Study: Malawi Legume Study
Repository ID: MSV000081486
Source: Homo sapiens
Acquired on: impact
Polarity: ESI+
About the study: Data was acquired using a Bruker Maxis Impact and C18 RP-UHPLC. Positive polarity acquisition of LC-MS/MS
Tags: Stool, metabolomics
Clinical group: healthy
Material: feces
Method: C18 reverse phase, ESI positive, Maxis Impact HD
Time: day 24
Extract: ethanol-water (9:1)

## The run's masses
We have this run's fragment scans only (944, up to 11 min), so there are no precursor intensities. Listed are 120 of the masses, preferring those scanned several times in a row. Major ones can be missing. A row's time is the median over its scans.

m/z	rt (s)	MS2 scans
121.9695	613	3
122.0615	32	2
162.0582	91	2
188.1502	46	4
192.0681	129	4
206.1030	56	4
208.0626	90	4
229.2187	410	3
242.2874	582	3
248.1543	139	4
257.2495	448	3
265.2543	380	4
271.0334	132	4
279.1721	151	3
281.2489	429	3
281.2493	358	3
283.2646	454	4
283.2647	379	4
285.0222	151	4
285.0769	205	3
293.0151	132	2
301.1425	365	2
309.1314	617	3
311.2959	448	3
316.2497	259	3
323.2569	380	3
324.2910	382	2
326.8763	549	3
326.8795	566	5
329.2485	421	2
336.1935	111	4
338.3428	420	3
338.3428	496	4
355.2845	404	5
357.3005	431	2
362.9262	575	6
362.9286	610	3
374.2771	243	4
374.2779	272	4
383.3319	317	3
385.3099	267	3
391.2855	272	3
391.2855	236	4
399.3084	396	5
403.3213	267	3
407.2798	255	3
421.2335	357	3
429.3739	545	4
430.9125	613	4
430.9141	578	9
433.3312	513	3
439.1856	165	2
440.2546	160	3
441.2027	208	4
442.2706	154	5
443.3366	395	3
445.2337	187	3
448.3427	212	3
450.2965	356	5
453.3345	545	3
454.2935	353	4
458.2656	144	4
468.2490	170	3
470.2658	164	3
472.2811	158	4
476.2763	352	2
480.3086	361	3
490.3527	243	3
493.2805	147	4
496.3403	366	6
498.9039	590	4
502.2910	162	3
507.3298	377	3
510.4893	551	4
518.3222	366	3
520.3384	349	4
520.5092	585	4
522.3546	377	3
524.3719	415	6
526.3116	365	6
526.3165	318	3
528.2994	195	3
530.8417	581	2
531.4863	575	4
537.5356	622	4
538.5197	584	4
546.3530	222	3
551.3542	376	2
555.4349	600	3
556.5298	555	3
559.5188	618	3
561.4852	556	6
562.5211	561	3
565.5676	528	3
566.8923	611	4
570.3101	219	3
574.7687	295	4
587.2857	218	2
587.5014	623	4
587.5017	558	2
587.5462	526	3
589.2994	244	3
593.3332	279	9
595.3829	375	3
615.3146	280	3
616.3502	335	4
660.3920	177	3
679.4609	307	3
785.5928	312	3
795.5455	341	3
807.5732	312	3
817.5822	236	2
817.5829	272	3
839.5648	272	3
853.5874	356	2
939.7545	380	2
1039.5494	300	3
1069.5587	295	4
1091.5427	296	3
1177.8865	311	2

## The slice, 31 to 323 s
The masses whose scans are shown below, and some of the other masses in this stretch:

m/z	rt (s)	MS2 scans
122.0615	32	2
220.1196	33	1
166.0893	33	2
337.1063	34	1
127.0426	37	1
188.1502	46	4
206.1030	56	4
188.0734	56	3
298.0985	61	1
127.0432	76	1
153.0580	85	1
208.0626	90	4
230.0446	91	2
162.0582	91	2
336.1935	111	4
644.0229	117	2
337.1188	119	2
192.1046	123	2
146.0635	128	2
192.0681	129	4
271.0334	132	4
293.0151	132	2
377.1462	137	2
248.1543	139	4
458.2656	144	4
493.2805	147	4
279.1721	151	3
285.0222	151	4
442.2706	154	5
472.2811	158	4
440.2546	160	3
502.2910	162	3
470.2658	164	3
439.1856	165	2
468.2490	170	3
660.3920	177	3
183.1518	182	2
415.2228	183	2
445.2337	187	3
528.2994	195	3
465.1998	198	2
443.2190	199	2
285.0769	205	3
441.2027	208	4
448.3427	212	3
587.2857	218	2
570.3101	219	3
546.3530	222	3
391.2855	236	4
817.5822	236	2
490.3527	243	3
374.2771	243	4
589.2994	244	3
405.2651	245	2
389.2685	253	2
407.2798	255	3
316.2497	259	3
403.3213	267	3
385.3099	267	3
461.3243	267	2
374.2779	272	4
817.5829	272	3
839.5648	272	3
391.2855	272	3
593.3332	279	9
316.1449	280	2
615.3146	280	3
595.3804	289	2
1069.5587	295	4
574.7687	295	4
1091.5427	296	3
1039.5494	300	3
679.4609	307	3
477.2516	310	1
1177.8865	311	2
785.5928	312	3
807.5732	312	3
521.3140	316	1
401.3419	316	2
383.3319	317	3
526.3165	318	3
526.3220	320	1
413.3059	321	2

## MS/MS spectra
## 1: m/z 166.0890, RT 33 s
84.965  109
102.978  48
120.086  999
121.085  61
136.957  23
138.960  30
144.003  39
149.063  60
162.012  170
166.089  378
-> Tentative composition C6H16NO2S+. A better scan would help confirm this.

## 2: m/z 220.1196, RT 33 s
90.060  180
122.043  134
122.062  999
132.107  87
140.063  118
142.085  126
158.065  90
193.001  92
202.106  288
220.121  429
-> Tentative composition C9H18NO5+. A better scan would help confirm this. Some main peaks are unassigned, so the spectrum may be mixed.

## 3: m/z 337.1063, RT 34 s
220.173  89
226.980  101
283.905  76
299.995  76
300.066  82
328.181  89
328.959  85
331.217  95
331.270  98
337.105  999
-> Tentative composition C18H18NaO5+. Another ion of the same compound would help confirm this.

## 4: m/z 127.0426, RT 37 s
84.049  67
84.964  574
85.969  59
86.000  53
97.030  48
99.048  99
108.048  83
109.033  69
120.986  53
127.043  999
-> Losses from the precursor: CO to 99.048. Formula: undetermined. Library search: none.

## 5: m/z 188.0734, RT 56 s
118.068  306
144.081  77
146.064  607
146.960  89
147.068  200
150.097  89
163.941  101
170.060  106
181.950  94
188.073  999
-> Tentative composition C8H14NO2S+. A better scan would help confirm this.

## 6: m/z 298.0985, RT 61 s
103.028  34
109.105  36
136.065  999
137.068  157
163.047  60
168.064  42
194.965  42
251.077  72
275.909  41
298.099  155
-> Tentatively 5'-methylthioadenosine, CSCC1OC(n2cnc3c(N)ncnc32)C(O)C1O (C11H15N5O3S, [M+H]+). (p = 0.56). Class: 5'-deoxyribonucleosides.
Ranked candidates for C11H15N5O3S [M+H]+: 5'-methylthioadenosine, CSCC1OC(n2cnc3c(N)ncnc32)C(O)C1O: 0.56; CSC1C(O)C(CO)OC1n1cnc2c(N)ncnc21: 0.06; CC1(n2cnc3c(N)ncnc32)OC(CO)C(O)C1S: 0.04; other: 0.34

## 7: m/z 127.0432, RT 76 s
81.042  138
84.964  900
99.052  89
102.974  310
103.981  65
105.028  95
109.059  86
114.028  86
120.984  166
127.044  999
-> Likely inorganic or metal-containing ion. (p = 0.80)

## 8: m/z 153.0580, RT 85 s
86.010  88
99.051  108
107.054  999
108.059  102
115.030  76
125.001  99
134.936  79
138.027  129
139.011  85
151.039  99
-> Tentative composition C5H13O3S+.

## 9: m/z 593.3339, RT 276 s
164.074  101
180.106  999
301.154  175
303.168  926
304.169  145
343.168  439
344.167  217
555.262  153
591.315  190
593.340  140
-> Likely formula C33H44N4O6 ([M+H]+, ion C33H45N4O6+). (p = 0.94). Class: Tetrapyrroles and derivatives.
Fragment ions: 593.340 C33H45N4O6+ precursor; 344.167 C23H22NO2+; 301.154 C17H21N2O3+
Ranked candidates for C33H44N4O6 [M+H]+: Urobilinogen, CCC1=C(C)C(Cc2[nH]c(Cc3[nH]c(CC4NC(=O)C(C)=C4CC)c(C)c3CCC(=O)O)c(CCC(=O)O)c2C)NC1=O: 0.47; CCC1=C(C)C(Cc2[nH]c(Cc3[nH]c(CC4NC(=O)C(CC)=C4C)c(C)c3CCC(=O)O)c(CCC(=O)O)c2C)NC1=O: 0.14; other: 0.39

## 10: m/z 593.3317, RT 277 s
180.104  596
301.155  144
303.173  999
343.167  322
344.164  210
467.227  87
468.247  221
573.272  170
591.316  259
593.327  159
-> Likely formula C33H44N4O6 ([M+H]+, ion C33H45N4O6+). (p = 0.88). Class: Tetrapyrroles and derivatives.
Fragment ions: 593.327 C33H45N4O6+ precursor; 468.247 C26H34N3O5+; 467.227 C25H31N4O5+; 344.164 C23H22NO2+; 343.167 C19H23N2O4+; 301.155 C17H21N2O3+
Ranked candidates for C33H44N4O6 [M+H]+: Urobilinogen, CCC1=C(C)C(Cc2[nH]c(Cc3[nH]c(CC4NC(=O)C(C)=C4CC)c(C)c3CCC(=O)O)c(CCC(=O)O)c2C)NC1=O: 0.46; other: 0.54

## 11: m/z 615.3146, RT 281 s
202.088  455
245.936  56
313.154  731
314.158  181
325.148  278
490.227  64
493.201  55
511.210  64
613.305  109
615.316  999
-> Elutes with scan 9, and together they fit one molecule, C33H44N4O6, as [M+H]+ there and [M+Na]+ here. So this ion is probably C33H44N4NaO6+.
Fragment ions: 615.316 C33H44N4NaO6+ precursor; 511.210 C30H32NaO6+; 202.088 C12H12NO2+
Ranked candidates for C33H44N4O6 [M+Na]+: CCC1=C(C)C(Cc2[nH]c(Cc3[nH]c(CC4NC(=O)C(CC)=C4C)c(C)c3CCC(=O)O)c(CCC(=O)O)c2C)NC1=O: 0.27; Urobilinogen, CCC1=C(C)C(Cc2[nH]c(Cc3[nH]c(CC4NC(=O)C(C)=C4CC)c(C)c3CCC(=O)O)c(CCC(=O)O)c2C)NC1=O: 0.26; other: 0.47

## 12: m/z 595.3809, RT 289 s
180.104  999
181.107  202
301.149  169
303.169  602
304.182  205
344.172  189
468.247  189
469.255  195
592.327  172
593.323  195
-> Composition C33H55O9+; not identified further. A better scan would help confirm this. Some main peaks are unassigned, so the spectrum may be mixed.

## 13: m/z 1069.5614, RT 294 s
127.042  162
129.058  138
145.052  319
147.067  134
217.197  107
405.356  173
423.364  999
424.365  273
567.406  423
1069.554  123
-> Composition C54H85O21+; not identified further. A better scan would help confirm this.

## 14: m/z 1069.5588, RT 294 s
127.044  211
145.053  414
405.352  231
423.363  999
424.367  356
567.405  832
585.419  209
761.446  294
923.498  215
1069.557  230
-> Tentatively Soyasaponin bg, CC1=C(O)C(=O)CC(OC2CC(C)(C)CC3C4=CCC5C6(C)CCC(OC7OC(C(=O)O)C(O)C(O)C7OC7OC(CO)C(O)C(O)C7OC7OC(C)C(O)C(O)C7O)C(C)(CO)C6CCC5(C)C4(C)CCC23C)O1 or a related isomer (C54H84O21, [M+H]+).

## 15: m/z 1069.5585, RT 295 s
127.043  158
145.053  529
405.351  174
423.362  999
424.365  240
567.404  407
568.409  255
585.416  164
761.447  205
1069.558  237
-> Composition C54H85O21+; not identified further. A better scan would help confirm this.

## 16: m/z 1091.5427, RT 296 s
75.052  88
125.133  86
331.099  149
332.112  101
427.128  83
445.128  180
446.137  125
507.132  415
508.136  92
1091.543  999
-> Comes out with scan 14, and the two masses fit one molecule, C54H84O21, as [M+H]+ there and [M+Na]+ here. Likely Soyasaponin bg, CC1=C(O)C(=O)CC(OC2CC(C)(C)CC3C4=CCC5C6(C)CCC(OC7OC(C(=O)O)C(O)C(O)C7OC7OC(CO)C(O)C(O)C7OC7OC(C)C(O)C(O)C7O)C(C)(CO)C6CCC5(C)C4(C)CCC23C)O1 or a close isomer (C54H84O21, [M+Na]+). (p = 0.79).
Fragment ions: 1091.543 C54H84NaO21+ precursor; 125.133 C9H17+

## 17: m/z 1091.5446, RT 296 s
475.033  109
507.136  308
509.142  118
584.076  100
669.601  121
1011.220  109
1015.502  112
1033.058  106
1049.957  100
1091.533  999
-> Comes out with scan 14, and the two masses fit one molecule, C54H84O21, as [M+H]+ there and [M+Na]+ here. That would make the ion C54H84NaO21+.

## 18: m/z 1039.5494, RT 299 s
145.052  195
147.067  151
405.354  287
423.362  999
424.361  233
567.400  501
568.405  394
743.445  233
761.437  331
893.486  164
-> Likely 3-Rha(1-2)Ara(1-2)GluA-22-DDMP Soyasaponenol B (NMR), CC1=C(O)C(=O)CC(OC2CC(C)(C)CC3C4=CCC5C6(C)CCC(OC7OC(C(=O)O)C(O)C(O)C7OC7OCC(O)C(O)C7OC7OC(C)C(O)C(O)C7O)C(C)(CO)C6CCC5(C)C4(C)CCC23C)O1 or a close isomer (C53H82O20, [M+H]+). (p = 0.85).
Fragment ions: 893.486 C47H73O16+; 761.437 C38H65O15+; 743.445 C35H67O16+; 423.362 C30H47O+

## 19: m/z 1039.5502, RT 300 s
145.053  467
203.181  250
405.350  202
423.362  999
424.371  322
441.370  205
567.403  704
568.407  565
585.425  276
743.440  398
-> Likely 3-Rha(1-2)Ara(1-2)GluA-22-DDMP Soyasaponenol B (NMR), CC1=C(O)C(=O)CC(OC2CC(C)(C)CC3C4=CCC5C6(C)CCC(OC7OC(C(=O)O)C(O)C(O)C7OC7OCC(O)C(O)C7OC7OC(C)C(O)C(O)C7O)C(C)(CO)C6CCC5(C)C4(C)CCC23C)O1 or a close isomer (C53H82O20, [M+H]+). (p = 0.77). Class: Organooxygen compounds.
Fragment ions: 585.425 C29H61O11+; 441.370 C30H49O2+; 423.362 C30H47O+; 405.350 C30H45+; 203.181 C15H23+

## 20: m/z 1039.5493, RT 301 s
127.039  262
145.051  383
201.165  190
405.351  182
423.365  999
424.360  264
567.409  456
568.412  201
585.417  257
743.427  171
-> Likely 3-Rha(1-2)Ara(1-2)GluA-22-DDMP Soyasaponenol B (NMR), CC1=C(O)C(=O)CC(OC2CC(C)(C)CC3C4=CCC5C6(C)CCC(OC7OC(C(=O)O)C(O)C(O)C7OC7OCC(O)C(O)C7OC7OC(C)C(O)C(O)C7O)C(C)(CO)C6CCC5(C)C4(C)CCC23C)O1 or a close isomer (C53H82O20, [M+H]+). (p = 0.77). Class: Organooxygen compounds.
Fragment ions: 743.427 C38H63O14+; 423.365 C30H47O+; 405.351 C30H45+; 201.165 C15H21+; 145.051 C6H9O4+; 127.039 C6H7O3+

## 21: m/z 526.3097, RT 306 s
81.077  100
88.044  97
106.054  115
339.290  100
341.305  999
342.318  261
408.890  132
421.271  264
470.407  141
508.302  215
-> A weak lead: LPS 18:0, C24H48NO9P, [M+H]+. A better scan would help confirm this. (p = 0.69).
Fragment ions: 508.302 C24H47NO8P+ (loss of H2O); 421.271 C21H42O6P+; 341.305 C21H41O3+; 339.290 C21H39O3+

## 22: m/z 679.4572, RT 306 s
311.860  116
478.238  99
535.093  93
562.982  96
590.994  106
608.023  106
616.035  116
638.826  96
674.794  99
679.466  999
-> Tentative composition C33H68NaO12+. Another ion of the same compound would help confirm this.

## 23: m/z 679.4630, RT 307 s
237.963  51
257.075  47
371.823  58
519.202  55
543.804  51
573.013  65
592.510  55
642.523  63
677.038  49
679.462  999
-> Tentative composition C33H68NaO12+. Another ion of the same compound would help confirm this.

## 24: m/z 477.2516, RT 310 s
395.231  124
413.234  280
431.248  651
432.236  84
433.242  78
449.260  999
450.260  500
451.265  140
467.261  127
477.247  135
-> Losses from the precursor: CH2O2 to 431.248, CH2O2 + H2O to 413.234. Formula: undetermined. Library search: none.

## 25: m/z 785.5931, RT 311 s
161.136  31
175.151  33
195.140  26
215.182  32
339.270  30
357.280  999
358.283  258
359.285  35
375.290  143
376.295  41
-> Composition C48H81O8+; not identified further. A better scan would help confirm this. (p = 0.98).
Fragment ions: 375.290 C24H39O3+; 357.280 C24H37O2+

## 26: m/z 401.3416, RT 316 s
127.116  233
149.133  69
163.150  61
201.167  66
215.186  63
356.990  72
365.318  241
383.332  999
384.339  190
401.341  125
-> Likely formula C27H44O2 ([M+H]+, ion C27H45O2+). (p = 0.90). Class: Steroids and steroid derivatives.
Fragment ions: 401.341 C27H45O2+ precursor; 383.332 C27H43O+ (loss of H2O); 365.318 C27H41+ (loss of 2 H2O); 149.133 C11H17+
Ranked candidates for C27H44O2 [M+H]+: alfacalcidol, C=C1C(=CC=C2CCCC3(C)C2CCC3C(C)CCCC(C)C)CC(O)CC1O: 0.25; cholesta-5,7-dien-3beta,25-diol, CC(CCCC(C)(C)O)C1CCC2C3=CC=C4CC(O)CCC4(C)C3CCC21C: 0.07; other: 0.68

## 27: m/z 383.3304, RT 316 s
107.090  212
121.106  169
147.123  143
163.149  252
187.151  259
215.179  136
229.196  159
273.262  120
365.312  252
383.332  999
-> Composition C27H43O+; not identified further. A better scan would help confirm this.

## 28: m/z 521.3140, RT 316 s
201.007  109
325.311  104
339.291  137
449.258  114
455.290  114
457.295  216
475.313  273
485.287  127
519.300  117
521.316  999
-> Tentative composition C29H45O8+. A better scan would help confirm this.

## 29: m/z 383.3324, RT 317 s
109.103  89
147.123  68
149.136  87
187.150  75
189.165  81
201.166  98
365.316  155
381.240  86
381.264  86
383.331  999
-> Composition C27H43O+; not identified further. A better scan would help confirm this.

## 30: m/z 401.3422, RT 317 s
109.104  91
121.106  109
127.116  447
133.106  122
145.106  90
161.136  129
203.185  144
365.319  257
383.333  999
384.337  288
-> Composition C27H45O2+; not identified further. (p = 0.97). Class: Steroids and steroid derivatives. A better scan would help confirm this.
Fragment ions: 383.333 C27H43O+ (loss of H2O); 365.319 C27H41+ (loss of 2 H2O)
Ranked candidates: 20,22-dihydroxycholesterol, CC(C)CCC(O)C(C)(O)C1CCC2C3CC=C4CC(O)CCC4(C)C3CCC21C as [M+H-H2O]+: 0.09; alfacalcidol, C=C1C(=CC=C2CCCC3(C)C2CCC3C(C)CCCC(C)C)CC(O)CC1O as [M+H]+: 0.08; 7alpha,25-dihydroxycholesterol, CC(CCCC(C)(C)O)C1CCC2C3C(O)C=C4CC(O)CCC4(C)C3CCC12C as [M+H-H2O]+: 0.07; 24-oxocholesterol (LMST01010133), CC(C)C(=O)CCC(C)C1CCC2C3CC=C4CC(O)CCC4(C)C3CCC12C as [M+H]+: 0.03; other: 0.73

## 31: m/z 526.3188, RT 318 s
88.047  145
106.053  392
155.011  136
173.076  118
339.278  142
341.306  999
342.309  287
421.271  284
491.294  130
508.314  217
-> Tentative composition C24H49NO9P+. A better scan would help confirm this.

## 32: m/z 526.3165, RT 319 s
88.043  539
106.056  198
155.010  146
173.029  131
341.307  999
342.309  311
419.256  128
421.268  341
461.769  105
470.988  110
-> Tentative composition C24H49NO9P+. (p = 0.89). Class: Glycerophospholipids.
Fragment ions: 419.256 C21H40O6P+; 341.307 C21H41O3+; 155.010 C3H8O5P+

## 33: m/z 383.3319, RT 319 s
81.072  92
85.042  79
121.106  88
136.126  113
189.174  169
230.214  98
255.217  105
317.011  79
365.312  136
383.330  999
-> Composition C27H43O+; not identified further. A better scan would help confirm this.

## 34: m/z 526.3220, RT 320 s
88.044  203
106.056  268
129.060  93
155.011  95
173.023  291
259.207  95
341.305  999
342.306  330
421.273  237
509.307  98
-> Formula: undetermined. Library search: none.

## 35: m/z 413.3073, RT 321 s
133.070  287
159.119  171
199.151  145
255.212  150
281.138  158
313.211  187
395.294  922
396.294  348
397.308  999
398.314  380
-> Tentative composition C27H41O3+.

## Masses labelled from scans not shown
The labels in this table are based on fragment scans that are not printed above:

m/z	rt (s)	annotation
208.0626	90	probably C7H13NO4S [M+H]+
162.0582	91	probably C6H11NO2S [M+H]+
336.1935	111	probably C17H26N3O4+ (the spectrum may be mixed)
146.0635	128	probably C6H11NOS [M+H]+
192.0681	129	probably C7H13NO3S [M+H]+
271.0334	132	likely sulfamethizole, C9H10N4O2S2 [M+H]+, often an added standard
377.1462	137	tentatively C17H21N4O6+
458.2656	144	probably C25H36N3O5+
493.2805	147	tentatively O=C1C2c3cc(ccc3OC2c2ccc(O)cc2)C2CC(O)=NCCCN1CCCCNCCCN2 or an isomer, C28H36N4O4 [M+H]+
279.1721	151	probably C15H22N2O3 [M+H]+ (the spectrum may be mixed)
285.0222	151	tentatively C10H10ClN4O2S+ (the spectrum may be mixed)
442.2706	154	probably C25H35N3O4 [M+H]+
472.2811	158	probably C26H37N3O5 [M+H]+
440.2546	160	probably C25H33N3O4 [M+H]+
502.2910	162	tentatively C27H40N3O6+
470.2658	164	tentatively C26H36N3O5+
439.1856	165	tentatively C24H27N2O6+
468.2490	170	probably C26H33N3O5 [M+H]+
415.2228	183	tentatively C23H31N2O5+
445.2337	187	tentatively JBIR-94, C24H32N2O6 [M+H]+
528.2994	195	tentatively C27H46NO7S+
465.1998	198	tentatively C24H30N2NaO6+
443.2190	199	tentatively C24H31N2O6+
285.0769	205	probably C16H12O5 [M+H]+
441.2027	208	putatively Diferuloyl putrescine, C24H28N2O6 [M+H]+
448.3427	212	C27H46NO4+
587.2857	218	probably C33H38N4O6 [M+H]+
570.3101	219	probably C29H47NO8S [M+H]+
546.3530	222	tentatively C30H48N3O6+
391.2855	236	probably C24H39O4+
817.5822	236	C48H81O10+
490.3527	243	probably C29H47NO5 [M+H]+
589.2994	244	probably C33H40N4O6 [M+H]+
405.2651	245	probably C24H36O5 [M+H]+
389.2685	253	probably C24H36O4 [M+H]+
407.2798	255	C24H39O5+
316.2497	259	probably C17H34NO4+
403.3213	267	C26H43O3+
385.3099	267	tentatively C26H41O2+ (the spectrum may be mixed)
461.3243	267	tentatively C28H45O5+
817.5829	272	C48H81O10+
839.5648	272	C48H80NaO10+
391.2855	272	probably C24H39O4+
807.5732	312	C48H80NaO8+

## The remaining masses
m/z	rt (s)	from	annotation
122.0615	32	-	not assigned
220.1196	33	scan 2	tentatively C9H18NO5+ (the spectrum may be mixed)
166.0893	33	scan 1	tentatively C6H16NO2S+
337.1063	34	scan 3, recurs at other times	tentatively C18H18NaO5+ (perhaps background, or a peak's tail)
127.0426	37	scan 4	not assigned
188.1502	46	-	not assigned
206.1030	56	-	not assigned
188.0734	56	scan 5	tentatively C8H14NO2S+
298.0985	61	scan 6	tentatively 5'-methylthioadenosine, C11H15N5O3S [M+H]+
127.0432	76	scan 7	probably an inorganic or metal-containing ion
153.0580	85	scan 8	tentatively C5H13O3S+
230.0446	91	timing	probably [M+Na]+ of the molecule that gives 208.0626 (C7H13NO4S)
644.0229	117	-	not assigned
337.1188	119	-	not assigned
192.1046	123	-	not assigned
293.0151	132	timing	probably [M+Na]+ of the molecule that gives 271.0334 (likely sulfamethizole), often an added standard
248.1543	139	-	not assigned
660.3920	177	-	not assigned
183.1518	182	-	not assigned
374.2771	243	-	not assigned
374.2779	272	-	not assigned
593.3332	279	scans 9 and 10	probably C33H44N4O6 [M+H]+
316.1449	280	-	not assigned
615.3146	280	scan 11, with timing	probably [M+Na]+ of the molecule that gives 593.3332 (C33H44N4O6)
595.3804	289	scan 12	probably C33H55O9+ (the spectrum may be mixed)
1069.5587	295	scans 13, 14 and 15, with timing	probably [M+H]+ of the molecule that gives 1091.5427 (likely Soyasaponin bg or an isomer)
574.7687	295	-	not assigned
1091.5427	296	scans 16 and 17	likely Soyasaponin bg or an isomer, C54H84O21 [M+Na]+
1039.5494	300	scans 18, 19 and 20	likely 3-Rha(1-2)Ara(1-2)GluA-22-DDMP Soyasaponenol B (NMR) or an isomer, C53H82O20 [M+H]+
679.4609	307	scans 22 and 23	tentatively C33H68NaO12+
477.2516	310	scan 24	not assigned
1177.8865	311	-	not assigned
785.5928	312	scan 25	probably C48H81O8+
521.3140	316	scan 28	tentatively C29H45O8+
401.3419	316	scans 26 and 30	probably C27H44O2 [M+H]+
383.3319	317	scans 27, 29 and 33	probably C27H43O+
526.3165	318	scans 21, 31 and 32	tentatively LPS 18:0, C24H48NO9P [M+H]+
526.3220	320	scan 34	not assigned
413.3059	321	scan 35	tentatively C27H41O3+

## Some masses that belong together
- At 90 s, 2 masses probably come from one molecule, C7H13NO4S: 208.0626 [M+H]+ and 230.0446 [M+Na]+.
- At 132 s, 2 masses probably come from one molecule, likely sulfamethizole (C9H10N4O2S2), often an added standard: 271.0334 [M+H]+ and 293.0151 [M+Na]+.
- At 279 s, 2 masses probably come from one molecule, C33H44N4O6: 593.3332 [M+H]+ and 615.3146 [M+Na]+.
- At 296 s, 2 masses probably come from one molecule, likely Soyasaponin bg or an isomer (C54H84O21): 1091.5427 [M+Na]+ and 1069.5587 [M+H]+.